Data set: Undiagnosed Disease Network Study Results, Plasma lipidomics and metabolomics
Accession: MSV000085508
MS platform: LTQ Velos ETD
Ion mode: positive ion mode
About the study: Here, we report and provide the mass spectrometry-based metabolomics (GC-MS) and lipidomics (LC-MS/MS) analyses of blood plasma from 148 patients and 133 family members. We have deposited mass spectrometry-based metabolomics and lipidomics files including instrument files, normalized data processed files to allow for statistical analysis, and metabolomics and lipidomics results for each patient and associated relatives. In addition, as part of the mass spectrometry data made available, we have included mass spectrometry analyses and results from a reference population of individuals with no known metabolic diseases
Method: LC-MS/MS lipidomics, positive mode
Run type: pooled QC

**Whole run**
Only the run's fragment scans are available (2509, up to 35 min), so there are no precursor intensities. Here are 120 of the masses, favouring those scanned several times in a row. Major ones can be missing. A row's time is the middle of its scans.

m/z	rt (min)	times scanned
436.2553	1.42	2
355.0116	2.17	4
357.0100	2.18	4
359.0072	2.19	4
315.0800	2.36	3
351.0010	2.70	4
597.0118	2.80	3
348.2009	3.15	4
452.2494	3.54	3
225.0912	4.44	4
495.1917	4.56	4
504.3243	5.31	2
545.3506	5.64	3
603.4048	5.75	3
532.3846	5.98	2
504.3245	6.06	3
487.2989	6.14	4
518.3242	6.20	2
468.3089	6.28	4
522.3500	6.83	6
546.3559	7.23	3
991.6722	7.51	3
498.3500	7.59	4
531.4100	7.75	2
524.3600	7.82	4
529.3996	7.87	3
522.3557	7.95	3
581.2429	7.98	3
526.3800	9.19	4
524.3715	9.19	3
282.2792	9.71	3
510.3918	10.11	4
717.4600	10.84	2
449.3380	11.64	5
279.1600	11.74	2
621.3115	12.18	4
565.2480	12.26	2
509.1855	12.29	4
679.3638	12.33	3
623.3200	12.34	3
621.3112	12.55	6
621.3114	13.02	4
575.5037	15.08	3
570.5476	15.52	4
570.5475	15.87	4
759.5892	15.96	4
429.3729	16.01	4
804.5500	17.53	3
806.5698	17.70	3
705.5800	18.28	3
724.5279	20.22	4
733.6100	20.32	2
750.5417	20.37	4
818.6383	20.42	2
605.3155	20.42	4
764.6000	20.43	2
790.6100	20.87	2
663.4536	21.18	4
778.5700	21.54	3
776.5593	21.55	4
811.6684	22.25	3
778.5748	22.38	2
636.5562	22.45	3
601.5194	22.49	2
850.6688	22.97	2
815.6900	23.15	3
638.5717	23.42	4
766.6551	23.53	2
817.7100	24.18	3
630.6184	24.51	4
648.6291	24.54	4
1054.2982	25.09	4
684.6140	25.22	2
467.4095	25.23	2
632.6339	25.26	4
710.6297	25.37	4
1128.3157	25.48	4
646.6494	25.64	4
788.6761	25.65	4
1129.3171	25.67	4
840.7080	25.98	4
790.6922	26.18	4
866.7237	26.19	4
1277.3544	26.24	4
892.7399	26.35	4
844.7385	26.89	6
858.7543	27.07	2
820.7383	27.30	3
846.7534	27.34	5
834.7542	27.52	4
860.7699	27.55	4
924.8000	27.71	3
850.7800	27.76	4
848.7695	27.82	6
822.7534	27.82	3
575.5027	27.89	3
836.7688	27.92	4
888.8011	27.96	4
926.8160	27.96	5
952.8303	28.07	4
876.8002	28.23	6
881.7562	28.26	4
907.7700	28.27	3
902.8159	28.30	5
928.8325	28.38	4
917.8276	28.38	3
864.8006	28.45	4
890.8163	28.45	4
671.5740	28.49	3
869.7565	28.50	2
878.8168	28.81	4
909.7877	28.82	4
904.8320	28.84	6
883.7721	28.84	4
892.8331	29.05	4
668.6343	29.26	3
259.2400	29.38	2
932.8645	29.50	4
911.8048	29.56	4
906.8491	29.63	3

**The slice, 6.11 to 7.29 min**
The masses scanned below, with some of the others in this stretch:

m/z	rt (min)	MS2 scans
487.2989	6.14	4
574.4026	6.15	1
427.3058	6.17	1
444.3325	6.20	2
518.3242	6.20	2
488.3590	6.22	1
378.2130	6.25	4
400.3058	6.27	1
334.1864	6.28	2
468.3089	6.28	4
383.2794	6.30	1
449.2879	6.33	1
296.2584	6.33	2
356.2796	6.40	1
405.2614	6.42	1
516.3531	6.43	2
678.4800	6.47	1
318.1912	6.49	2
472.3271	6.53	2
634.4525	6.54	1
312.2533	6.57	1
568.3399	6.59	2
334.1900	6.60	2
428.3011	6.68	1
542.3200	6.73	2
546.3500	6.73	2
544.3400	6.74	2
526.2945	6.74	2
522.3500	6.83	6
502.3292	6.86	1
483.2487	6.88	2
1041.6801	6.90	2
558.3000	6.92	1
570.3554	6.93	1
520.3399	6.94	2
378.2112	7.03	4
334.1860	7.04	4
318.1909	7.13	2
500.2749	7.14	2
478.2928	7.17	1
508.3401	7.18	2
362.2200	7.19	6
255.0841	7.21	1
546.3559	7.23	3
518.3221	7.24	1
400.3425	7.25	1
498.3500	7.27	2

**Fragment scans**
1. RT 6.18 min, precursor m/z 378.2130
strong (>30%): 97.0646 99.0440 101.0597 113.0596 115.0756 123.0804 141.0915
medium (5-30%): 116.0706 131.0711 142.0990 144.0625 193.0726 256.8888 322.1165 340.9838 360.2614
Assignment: Formula candidates: C17H32NO8+ 0.56. Assuming C17H32NO8+: assigned ions: 141.0915 C8H13O2+, 131.0711 C6H11O3+, 123.0804 C8H11O+, 115.0756 C6H11O2+, 113.0596 C6H9O2+, 101.0597 C5H9O2+, 99.0440 C5H7O2+, 97.0646 C6H9O+. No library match.

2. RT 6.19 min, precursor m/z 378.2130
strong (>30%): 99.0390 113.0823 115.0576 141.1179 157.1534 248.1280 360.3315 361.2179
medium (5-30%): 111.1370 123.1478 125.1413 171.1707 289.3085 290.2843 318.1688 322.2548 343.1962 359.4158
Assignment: By mass alone: 113.0823 C4H9N4+. No confident formula. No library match.

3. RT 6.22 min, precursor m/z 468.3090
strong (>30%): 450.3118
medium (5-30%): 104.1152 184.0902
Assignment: The ion is C22H47NO7P+. This scan alone may not settle the call. Some main peaks are unassigned, so the spectrum may be mixed.

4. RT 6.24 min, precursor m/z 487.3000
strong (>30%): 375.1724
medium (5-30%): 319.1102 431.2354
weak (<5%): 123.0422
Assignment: Tentatively CC(C)(C)c1cc2c(c(C(C)(C)C)c1)OP(=O)(O)Oc1c(cc(C(C)(C)C)cc1C(C)(C)C)C2 (C29H43O4P, [M+H]+).
Peaks: 431.2354 C25H36O4P+; 375.1724 C21H28O4P+; 319.1102 C17H20O4P+
Possible structures for C29H43O4P [M+H]+ (probability): CC(C)(C)c1cc2c(c(C(C)(C)C)c1)OP(=O)(O)Oc1c(cc(C(C)(C)C)cc1C(C)(C)C)C2: 51%; CC(C)(C)c1ccc2c(C(C)(C)C)c1Cc1c(C(C)(C)C)ccc(c1C(C)(C)C)OP(=O)(O)O2: 4%; COP1(=O)Oc2c(cc(C(C)(C)C)cc2C(C)(C)C)-c2cc(C(C)(C)C)cc(C(C)(C)C)c2O1: 4%; CC(C)(C)c1cc2c(c(C(C)(C)C)c1)Cc1c(cc(C(C)(C)C)cc1C(C)(C)C)OP(=O)(O)O2: 4%; not listed: 37%

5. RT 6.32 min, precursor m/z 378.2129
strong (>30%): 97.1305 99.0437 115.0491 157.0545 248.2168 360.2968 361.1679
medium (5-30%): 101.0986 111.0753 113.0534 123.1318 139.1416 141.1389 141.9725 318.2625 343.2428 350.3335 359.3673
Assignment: By mass alone: 141.1389 C8H17N2+. No confident formula. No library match.

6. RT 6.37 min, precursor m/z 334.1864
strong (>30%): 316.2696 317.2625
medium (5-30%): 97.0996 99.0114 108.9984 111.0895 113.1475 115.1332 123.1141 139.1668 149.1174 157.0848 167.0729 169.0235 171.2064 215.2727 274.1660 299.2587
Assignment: The ion is C15H28NO7+. This scan alone may not settle the call. Some main peaks are unassigned, so the spectrum may be mixed.

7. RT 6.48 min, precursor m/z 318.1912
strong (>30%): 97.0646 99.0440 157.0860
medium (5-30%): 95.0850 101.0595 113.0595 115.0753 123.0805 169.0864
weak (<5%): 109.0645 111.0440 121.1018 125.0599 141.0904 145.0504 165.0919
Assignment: C15H28NO6+; most likely C15H24O6 as [M+NH4]+. No structure assigned.
Peaks: 169.0864 C9H13O3+; 157.0860 C8H13O3+; 141.0904 C8H13O2+; 123.0805 C8H11O+; 115.0753 C6H11O2+; 113.0595 C6H9O2+; 109.0645 C7H9O+; 101.0595 C5H9O2+; 99.0440 C5H7O2+; 97.0646 C6H9O+; 95.0850 C7H11+
Possible structures for C15H24O6 [M+NH4]+ (probability): CC=COC1C(C2COC(C)(C)O2)OC2OC(C)(C)OC21: 11%; not listed: 89%

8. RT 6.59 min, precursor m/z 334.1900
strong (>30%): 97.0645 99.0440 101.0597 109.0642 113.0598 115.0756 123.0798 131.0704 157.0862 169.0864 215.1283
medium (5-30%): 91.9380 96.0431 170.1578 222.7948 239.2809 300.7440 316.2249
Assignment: By mass alone: 157.0862 C8H13O3+, 131.0704 C6H11O3+, 115.0756 C6H11O2+, 113.0598 C6H9O2+, 101.0597 C5H9O2+. No confident formula. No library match.

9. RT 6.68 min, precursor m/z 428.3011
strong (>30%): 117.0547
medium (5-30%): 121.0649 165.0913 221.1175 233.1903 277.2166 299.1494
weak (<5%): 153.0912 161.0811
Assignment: The ion is C23H42NO6+.
Peaks: 299.1494 C15H23O6+; 277.2166 C18H29O2+; 233.1903 C16H25O+; 221.1175 C13H17O3+; 165.0913 C10H13O2+; 161.0811 C7H13O4+; 121.0649 C8H9O+; 117.0547 C5H9O3+

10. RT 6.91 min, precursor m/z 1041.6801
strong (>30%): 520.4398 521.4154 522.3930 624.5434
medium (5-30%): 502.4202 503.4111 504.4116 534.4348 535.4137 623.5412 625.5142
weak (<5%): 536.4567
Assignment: Ion formula probably C52H101N2O14P2+. What was isolated is the M+2 isotope of that ion.

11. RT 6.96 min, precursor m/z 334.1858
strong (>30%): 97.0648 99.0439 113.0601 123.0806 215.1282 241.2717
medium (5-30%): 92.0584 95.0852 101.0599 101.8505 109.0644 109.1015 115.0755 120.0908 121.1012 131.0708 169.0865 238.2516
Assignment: C15H28NO7+; most likely C15H24O7 as [M+NH4]+. No structure assigned. This scan alone may not settle the call.
Peaks: 215.1282 C11H19O4+; 169.0865 C9H13O3+; 131.0708 C6H11O3+; 123.0806 C8H11O+; 121.1012 C9H13+; 115.0755 C6H11O2+; 113.0601 C6H9O2+; 109.1015 C8H13+; 109.0644 C7H9O+; 101.0599 C5H9O2+; 99.0439 C5H7O2+; 97.0648 C6H9O+; 95.0852 C7H11+

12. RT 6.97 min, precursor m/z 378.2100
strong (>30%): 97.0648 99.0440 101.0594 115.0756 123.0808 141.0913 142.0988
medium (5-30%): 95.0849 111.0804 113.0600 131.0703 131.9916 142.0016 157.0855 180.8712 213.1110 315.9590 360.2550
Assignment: Formula candidates: C21H32NO3S+ 0.64; C15H33NNaO8+ 0.33. If right, neutral C21H31NO3S, [M+H]+. Assuming C21H32NO3S+: assigned ions: 157.0855 C8H13O3+, 141.0913 C8H13O2+, 131.0703 C6H11O3+, 123.0808 C8H11O+, 115.0756 C6H11O2+, 113.0600 C6H9O2+, 111.0804 C7H11O+, 101.0594 C5H9O2+, 99.0440 C5H7O2+, 97.0648 C6H9O+, 95.0849 C7H11+. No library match.

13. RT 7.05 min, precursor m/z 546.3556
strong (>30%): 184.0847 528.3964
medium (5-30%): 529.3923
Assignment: The ion is C28H53NO7P+. This scan alone may not settle the call. Some main peaks are unassigned, so the spectrum may be mixed.

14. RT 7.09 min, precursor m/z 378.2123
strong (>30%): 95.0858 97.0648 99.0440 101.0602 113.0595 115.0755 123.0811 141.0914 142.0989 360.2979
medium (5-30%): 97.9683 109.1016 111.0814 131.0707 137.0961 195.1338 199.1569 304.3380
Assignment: Ion formula probably C17H32NO8+. The call may need more than this one scan.
Peaks: 141.0914 C8H13O2+; 137.0961 C9H13O+; 131.0707 C6H11O3+; 123.0811 C8H11O+; 115.0755 C6H11O2+; 113.0595 C6H9O2+; 111.0814 C7H11O+; 109.1016 C8H13+; 101.0602 C5H9O2+; 99.0440 C5H7O2+; 97.0648 C6H9O+; 95.0858 C7H11+

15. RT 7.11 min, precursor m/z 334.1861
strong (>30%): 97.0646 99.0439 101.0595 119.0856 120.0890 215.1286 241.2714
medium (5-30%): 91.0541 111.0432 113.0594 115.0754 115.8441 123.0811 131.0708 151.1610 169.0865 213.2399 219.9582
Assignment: C15H28NO7+; most likely C15H24O7 as [M+NH4]+. No structure assigned. This scan alone may not settle the call.
Peaks: 215.1286 C11H19O4+; 169.0865 C9H13O3+; 131.0708 C6H11O3+; 123.0811 C8H11O+; 119.0856 C9H11+; 115.0754 C6H11O2+; 113.0594 C6H9O2+; 111.0432 C6H7O2+; 101.0595 C5H9O2+; 99.0439 C5H7O2+; 97.0646 C6H9O+; 91.0541 C7H7+

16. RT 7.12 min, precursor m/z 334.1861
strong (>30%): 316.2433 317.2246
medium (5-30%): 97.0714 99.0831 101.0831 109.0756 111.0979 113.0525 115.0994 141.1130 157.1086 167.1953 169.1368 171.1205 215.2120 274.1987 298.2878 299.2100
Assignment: Ion formula probably C15H28NO7+. This scan alone may not settle the call.

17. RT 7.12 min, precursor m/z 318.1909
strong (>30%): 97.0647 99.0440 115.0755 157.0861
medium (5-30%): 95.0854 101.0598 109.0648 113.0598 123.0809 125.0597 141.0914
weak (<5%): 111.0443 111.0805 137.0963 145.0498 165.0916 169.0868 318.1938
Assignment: C15H28NO6+; most likely C15H24O6 as [M+NH4]+. No structure assigned.
Peaks: 318.1938 C15H28NO6+ precursor; 169.0868 C9H13O3+; 157.0861 C8H13O3+; 145.0498 C6H9O4+; 141.0914 C8H13O2+; 137.0963 C9H13O+; 125.0597 C7H9O2+; 123.0809 C8H11O+; 115.0755 C6H11O2+; 113.0598 C6H9O2+; 111.0443 C6H7O2+; 109.0648 C7H9O+; 101.0598 C5H9O2+; 99.0440 C5H7O2+; 97.0647 C6H9O+; 95.0854 C7H11+
Possible structures for C15H24O6 [M+NH4]+ (probability): CC=COC1C(C2COC(C)(C)O2)OC2OC(C)(C)OC21: 11%; not listed: 89%

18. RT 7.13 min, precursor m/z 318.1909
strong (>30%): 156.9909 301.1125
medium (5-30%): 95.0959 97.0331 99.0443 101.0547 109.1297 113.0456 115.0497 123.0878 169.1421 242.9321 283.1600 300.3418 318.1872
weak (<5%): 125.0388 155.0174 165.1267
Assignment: The ion is C15H28NO6+. This scan alone may not settle the call. Some main peaks are unassigned, so the spectrum may be mixed.

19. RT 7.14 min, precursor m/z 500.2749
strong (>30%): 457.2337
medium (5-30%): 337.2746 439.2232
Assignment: Tentatively the lipid LPE 18:2 (C23H44NO7P, [M+Na]+).
Peaks: 457.2337 C21H39NaO7P+; 439.2232 C21H37NaO6P+; 337.2746 C21H37O3+

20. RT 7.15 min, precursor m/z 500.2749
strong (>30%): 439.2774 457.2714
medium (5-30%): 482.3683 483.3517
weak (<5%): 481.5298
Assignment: The ion is C23H44NNaO7P+. This scan alone may not settle the call.

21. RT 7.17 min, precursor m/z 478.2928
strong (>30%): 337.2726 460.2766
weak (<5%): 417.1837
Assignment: Elutes with scan 19, and together they fit one molecule, C23H44NO7P, as [M+Na]+ there and [M+H]+ here. Lipid: LPE 18:2 (C23H44NO7P, [M+H]+).
Peaks: 337.2726 C21H37O3+

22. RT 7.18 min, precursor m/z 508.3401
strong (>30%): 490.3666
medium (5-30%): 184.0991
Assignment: Ion formula probably C25H51NO7P+. This scan alone may not settle the call. Some main peaks are unassigned, so the spectrum may be mixed.

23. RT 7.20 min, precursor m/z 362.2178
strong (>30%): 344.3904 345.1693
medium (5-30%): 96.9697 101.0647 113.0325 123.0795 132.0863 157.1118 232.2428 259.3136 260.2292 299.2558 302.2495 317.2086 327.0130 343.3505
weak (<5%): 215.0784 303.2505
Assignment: The ion is C17H32NO7+. This scan alone may not settle the call.

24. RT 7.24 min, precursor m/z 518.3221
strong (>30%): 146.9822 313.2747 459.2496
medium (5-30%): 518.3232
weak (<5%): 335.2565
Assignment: Tentatively the lipid LPC 16:0 (C24H50NO7P, [M+Na]+).
Peaks: 518.3232 C24H50NNaO7P+ precursor; 459.2496 C21H41NaO7P+; 313.2747 C19H37O3+; 146.9822 C2H5NaO4P+

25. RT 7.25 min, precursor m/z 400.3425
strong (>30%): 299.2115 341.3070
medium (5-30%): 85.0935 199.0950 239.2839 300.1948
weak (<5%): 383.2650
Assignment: The ion is C23H46NO4+. This scan alone may not settle the call.
Peaks: 341.3070 C21H41O3+

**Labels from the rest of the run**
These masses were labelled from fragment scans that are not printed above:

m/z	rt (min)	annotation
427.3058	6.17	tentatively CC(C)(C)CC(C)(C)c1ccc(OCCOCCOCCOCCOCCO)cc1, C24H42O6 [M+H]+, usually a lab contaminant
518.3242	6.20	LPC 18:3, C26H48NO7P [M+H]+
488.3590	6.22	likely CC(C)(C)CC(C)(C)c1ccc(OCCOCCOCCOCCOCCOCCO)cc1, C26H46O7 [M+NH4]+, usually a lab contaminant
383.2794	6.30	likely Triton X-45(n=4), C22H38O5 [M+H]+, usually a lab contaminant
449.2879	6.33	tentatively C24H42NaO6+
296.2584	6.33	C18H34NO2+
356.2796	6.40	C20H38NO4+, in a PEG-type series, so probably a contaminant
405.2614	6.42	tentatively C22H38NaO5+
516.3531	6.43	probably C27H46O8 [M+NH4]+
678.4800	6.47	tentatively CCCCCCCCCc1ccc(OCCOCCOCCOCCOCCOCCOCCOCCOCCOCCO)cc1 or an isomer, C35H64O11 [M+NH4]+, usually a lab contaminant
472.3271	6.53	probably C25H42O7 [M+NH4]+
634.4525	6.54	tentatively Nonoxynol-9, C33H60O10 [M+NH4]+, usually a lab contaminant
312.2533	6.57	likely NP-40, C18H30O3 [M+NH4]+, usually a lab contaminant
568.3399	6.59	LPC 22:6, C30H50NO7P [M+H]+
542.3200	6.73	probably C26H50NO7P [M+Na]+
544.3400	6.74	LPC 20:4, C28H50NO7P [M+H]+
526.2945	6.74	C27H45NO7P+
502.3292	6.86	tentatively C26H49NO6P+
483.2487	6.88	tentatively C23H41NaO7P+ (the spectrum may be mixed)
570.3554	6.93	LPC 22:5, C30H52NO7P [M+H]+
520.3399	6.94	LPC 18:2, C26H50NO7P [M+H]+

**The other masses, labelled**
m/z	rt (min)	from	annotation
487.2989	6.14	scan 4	tentatively CC(C)(C)c1cc2c(c(C(C)(C)C)c1)OP(=O)(O)Oc1c(cc(C(C)(C)C)cc1C(C)(C)C)C2, C29H43O4P [M+H]+, usually a lab contaminant
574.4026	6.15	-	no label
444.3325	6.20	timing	probably [M+NH4]+ of the molecule that gives 427.3058 (tentatively CC(C)(C)CC(C)(C)c1ccc(OCCOCCOCCOCCOCCO)cc1), usually a lab contaminant
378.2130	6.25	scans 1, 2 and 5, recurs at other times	no label (perhaps background, or a peak's tail)
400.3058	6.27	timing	probably [M+NH4]+ of the molecule that gives 383.2794 (likely Triton X-45(n=4)), usually a lab contaminant
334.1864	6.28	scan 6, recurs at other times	probably C15H28NO7+ (the spectrum may be mixed) (perhaps background, or a peak's tail)
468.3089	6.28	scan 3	probably C22H47NO7P+ (the spectrum may be mixed)
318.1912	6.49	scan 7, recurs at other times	probably C15H24O6 [M+NH4]+ (perhaps background, or a peak's tail)
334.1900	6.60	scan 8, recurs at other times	no label (perhaps background, or a peak's tail)
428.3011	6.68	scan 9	C23H42NO6+
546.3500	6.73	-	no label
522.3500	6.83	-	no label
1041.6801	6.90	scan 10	perhaps an isotope peak of C52H101N2O14P2+
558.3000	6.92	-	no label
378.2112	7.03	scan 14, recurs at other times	tentatively C17H32NO8+ (perhaps background, or a peak's tail)
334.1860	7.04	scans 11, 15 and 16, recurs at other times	probably C15H24O7 [M+NH4]+ (perhaps background, or a peak's tail)
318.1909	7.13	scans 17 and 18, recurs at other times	probably C15H24O6 [M+NH4]+ (perhaps background, or a peak's tail)
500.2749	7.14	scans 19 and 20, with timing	probably [M+Na]+ of the molecule that gives 478.2928 (LPE 18:2)
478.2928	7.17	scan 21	LPE 18:2, C23H44NO7P [M+H]+
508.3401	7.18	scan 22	tentatively C25H51NO7P+ (the spectrum may be mixed)
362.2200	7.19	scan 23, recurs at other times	probably C17H32NO7+ (perhaps background, or a peak's tail)
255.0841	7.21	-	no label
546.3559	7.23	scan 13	probably C28H53NO7P+ (the spectrum may be mixed)
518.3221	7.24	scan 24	tentatively LPC 16:0, C24H50NO7P [M+Na]+
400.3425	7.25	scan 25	probably C23H46NO4+
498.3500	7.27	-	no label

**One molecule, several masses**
- At 6.17 min, 2 masses probably come from one molecule, tentatively CC(C)(C)CC(C)(C)c1ccc(OCCOCCOCCOCCOCCO)cc1 (C24H42O6), usually a lab contaminant: 427.3058 [M+H]+ and 444.3325 [M+NH4]+.
- At 6.30 min, 2 masses probably come from one molecule, likely Triton X-45(n=4) (C22H38O5), usually a lab contaminant: 383.2794 [M+H]+ and 400.3058 [M+NH4]+.
- At 7.17 min, 2 masses probably come from one molecule, LPE 18:2 (C23H44NO7P): 478.2928 [M+H]+ and 500.2749 [M+Na]+.